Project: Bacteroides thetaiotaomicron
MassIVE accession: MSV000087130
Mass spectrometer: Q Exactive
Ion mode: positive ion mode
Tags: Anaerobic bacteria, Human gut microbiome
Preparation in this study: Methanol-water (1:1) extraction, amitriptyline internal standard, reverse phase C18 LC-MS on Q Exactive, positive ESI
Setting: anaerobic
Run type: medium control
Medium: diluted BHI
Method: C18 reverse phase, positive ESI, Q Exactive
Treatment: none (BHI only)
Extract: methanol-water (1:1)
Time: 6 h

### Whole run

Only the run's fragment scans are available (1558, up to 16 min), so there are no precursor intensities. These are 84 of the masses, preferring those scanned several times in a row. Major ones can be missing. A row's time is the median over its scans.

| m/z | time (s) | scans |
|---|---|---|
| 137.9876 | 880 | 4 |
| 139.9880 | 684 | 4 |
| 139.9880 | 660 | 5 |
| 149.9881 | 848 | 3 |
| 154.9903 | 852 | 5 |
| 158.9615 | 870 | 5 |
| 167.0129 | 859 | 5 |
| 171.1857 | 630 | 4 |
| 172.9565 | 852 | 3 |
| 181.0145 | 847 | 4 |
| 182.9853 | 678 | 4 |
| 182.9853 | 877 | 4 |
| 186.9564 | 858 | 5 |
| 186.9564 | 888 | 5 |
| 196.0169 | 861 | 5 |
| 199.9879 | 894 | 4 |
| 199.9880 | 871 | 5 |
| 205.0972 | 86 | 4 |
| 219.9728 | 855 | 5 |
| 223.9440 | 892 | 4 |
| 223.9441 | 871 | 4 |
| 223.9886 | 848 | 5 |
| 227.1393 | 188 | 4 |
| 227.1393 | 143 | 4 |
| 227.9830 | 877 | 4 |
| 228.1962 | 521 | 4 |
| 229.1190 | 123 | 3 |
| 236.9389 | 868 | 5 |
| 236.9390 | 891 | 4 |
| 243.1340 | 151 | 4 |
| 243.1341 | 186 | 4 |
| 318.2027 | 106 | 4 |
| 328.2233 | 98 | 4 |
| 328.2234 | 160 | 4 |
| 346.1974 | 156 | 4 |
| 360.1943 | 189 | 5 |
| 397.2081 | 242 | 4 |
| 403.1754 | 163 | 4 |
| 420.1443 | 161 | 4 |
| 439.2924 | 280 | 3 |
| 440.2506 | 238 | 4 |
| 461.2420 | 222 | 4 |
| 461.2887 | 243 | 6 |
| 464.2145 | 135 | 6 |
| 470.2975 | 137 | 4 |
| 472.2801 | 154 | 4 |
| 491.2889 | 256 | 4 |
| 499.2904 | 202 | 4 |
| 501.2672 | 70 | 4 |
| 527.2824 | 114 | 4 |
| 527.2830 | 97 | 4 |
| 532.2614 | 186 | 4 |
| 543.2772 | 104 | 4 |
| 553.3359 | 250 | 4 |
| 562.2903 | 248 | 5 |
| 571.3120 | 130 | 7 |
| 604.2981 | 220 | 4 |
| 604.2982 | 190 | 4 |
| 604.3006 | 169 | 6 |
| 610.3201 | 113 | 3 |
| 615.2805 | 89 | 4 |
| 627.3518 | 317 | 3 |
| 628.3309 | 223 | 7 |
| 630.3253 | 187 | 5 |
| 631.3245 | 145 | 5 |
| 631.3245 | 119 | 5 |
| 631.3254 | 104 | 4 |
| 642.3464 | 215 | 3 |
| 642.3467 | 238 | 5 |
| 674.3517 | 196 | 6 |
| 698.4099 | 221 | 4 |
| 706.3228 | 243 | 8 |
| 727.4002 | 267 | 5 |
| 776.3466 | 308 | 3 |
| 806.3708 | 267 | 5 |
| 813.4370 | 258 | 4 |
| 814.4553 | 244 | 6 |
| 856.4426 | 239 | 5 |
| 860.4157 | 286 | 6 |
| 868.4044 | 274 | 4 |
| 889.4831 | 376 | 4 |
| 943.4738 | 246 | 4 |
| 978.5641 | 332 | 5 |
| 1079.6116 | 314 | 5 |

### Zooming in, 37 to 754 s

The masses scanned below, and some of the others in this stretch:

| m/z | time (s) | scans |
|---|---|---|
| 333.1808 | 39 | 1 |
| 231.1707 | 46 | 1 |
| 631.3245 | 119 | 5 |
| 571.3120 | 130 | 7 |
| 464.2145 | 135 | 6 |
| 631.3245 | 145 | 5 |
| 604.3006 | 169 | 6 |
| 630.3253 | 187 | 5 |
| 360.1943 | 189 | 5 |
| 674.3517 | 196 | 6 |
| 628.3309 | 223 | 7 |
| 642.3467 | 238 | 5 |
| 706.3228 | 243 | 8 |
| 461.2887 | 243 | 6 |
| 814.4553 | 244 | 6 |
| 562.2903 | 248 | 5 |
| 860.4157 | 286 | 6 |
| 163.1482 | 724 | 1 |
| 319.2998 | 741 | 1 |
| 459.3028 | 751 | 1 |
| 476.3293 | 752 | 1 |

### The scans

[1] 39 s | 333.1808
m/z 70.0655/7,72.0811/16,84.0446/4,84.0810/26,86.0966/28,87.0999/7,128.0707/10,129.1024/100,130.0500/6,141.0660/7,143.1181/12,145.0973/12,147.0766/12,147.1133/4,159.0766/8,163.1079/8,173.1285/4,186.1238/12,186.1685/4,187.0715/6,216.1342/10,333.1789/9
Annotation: Formula only (level 4): C18H24N2O4, [M+H]+.
Annotated peaks:
70.0655 = C4H8N+
72.0811 = C4H10N+
84.0810 = C5H10N+
86.0966 = C5H12N+
128.0707 = C6H10NO2+
129.1024 = C6H13N2O+
130.0500 = C5H8NO3+
141.0660 = C6H9N2O2+
143.1181 = C7H15N2O+
145.0973 = C6H13N2O2+
147.0766 = C5H11N2O3+
159.0766 = C6H11N2O3+
163.1079 = C6H15N2O3+
173.1285 = C8H17N2O2+
187.0715 = C7H11N2O4+
333.1789 = C18H25N2O4+ (precursor)

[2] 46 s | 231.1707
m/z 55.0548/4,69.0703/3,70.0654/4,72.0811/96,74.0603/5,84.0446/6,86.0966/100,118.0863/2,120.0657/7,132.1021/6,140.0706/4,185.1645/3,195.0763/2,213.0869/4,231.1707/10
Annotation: Ion C11H23N2O3+, likely [M+H]+ of C11H22N2O3; structure open. Likely class: Carboxylic acids and derivatives.
Annotated peaks:
55.0548 = C4H7+
70.0654 = C4H8N+
72.0811 = C4H10N+
74.0603 = C3H8NO+
84.0446 = C4H6NO+
86.0966 = C5H12N+
120.0657 = C4H10NO3+
132.1021 = C6H14NO2+ (C5H9NO lost)
231.1707 = C11H23N2O3+ (precursor)

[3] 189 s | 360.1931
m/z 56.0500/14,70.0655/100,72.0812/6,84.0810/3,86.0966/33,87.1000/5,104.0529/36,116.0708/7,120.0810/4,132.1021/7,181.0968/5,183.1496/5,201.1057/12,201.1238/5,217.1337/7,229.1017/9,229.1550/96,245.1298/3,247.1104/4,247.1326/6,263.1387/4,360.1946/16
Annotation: Composition C19H26N3O4+; not identified further. Possibly formed in the source.
Annotated peaks:
56.0500 = C3H6N+
70.0655 = C4H8N+
72.0812 = C4H10N+
86.0966 = C5H12N+
116.0708 = C5H10NO2+
132.1021 = C6H14NO2+
181.0968 = C9H13N2O2+
183.1496 = C10H19N2O+
201.1238 = C9H17N2O3+
217.1337 = C13H17N2O+
229.1017 = C18H13+
229.1550 = C11H21N2O3+
247.1326 = C15H19O3+
263.1387 = C14H19N2O3+ (C5H7NO lost)
360.1946 = C19H26N3O4+ (precursor)

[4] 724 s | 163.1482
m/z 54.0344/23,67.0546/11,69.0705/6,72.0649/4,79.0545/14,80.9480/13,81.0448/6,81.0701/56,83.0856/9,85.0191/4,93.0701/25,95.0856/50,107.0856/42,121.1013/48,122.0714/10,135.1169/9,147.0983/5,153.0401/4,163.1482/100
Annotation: Composition C12H19+; not identified further.
Annotated peaks:
67.0546 = C5H7+ (C7H12 lost)
69.0705 = C5H9+ (C7H10 lost)
79.0545 = C6H7+ (C6H12 lost)
81.0701 = C6H9+ (C6H10 lost)
83.0856 = C6H11+ (C6H8 lost)
93.0701 = C7H9+ (C5H10 lost)
95.0856 = C7H11+ (C5H8 lost)
107.0856 = C8H11+ (C4H8 lost)
121.1013 = C9H13+ (C3H6 lost)
135.1169 = C10H15+ (C2H4 lost)
163.1482 = C12H19+ (precursor)

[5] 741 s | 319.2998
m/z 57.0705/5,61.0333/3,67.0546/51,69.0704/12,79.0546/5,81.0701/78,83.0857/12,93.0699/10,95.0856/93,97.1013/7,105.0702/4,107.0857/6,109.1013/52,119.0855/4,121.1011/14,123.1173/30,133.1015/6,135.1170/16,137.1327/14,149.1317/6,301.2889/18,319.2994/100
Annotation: Composition C22H39O+; not identified further. Likely class: Fatty Acyls.
Annotated peaks:
57.0705 = C4H9+
67.0546 = C5H7+
69.0704 = C5H9+
79.0546 = C6H7+
81.0701 = C6H9+
83.0857 = C6H11+
93.0699 = C7H9+
95.0856 = C7H11+
97.1013 = C7H13+
105.0702 = C8H9+
107.0857 = C8H11+
109.1013 = C8H13+
119.0855 = C9H11+
121.1011 = C9H13+
123.1173 = C9H15+
133.1015 = C10H13+
135.1170 = C10H15+
137.1327 = C10H17+
149.1317 = C11H17+
301.2889 = C22H37+ (H2O lost)
319.2994 = C22H39O+ (precursor)

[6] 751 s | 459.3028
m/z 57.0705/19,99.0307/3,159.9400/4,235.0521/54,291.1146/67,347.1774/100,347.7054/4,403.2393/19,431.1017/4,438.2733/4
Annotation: Composition C28H44O3P+; not identified further. Likely class: Benzene and substituted derivatives.
Annotated peaks:
57.0705 = C4H9+
235.0521 = C12H12O3P+
291.1146 = C16H20O3P+
347.1774 = C20H28O3P+
403.2393 = C24H36O3P+ (C4H8 lost)

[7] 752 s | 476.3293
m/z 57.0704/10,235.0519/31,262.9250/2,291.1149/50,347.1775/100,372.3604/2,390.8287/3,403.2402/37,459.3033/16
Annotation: [M+NH4]+ of C28H43O3P; best candidate, uncertain: bis(2,4-ditert-butylphenyl) hydrogen phosphite, CC(C)(C)c1ccc(OP(O)Oc2ccc(C(C)(C)C)cc2C(C)(C)C)c(C(C)(C)C)c1. Likely class: Benzene and substituted derivatives.
Structure candidates for C28H43O3P [M+NH4]+, most likely first:
bis(2,4-ditert-butylphenyl) hydrogen phosphite, CC(C)(C)c1ccc(OP(O)Oc2ccc(C(C)(C)C)cc2C(C)(C)C)c(C(C)(C)C)c1 57%
other 43%
Annotated peaks:
57.0704 = C4H9+
235.0519 = C12H12O3P+
291.1149 = C16H20O3P+
347.1775 = C20H28O3P+
403.2402 = C24H36O3P+ (C4H11N lost)
459.3033 = C28H44O3P+ (NH3 lost)

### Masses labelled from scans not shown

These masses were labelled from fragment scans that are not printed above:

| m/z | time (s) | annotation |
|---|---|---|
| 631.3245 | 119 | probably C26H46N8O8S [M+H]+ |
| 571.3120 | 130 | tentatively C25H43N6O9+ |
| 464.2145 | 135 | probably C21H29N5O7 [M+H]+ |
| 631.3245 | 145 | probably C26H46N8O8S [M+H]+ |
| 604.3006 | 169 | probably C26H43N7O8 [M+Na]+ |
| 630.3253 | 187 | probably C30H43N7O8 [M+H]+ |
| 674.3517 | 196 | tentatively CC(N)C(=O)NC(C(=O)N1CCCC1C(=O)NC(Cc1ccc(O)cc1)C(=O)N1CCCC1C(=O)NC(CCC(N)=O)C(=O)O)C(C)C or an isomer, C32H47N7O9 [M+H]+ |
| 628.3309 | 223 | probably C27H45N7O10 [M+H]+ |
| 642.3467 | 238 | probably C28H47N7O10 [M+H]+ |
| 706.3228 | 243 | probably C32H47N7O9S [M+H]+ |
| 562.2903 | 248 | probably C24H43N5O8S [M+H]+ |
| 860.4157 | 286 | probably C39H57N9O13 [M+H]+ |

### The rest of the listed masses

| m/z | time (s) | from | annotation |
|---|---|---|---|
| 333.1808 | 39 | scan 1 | probably C18H24N2O4 [M+H]+ |
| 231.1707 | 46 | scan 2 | probably C11H22N2O3 [M+H]+ |
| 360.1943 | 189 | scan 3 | probably C19H26N3O4+ |
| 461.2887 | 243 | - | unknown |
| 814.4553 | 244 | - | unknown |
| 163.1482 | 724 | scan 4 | C12H19+ |
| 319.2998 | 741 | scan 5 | C22H39O+ |
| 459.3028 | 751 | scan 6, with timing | probably [M+H]+ of the molecule that gives 476.3293 (C28H43O3P), usually a lab contaminant |
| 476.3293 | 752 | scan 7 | tentatively bis(2,4-ditert-butylphenyl) hydrogen phosphite, C28H43O3P [M+NH4]+, usually a lab contaminant |

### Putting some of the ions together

- At 752 s, 2 masses probably come from one molecule, tentatively bis(2,4-ditert-butylphenyl) hydrogen phosphite (C28H43O3P), usually a lab contaminant: 476.3293 [M+NH4]+ and 459.3028 [M+H]+.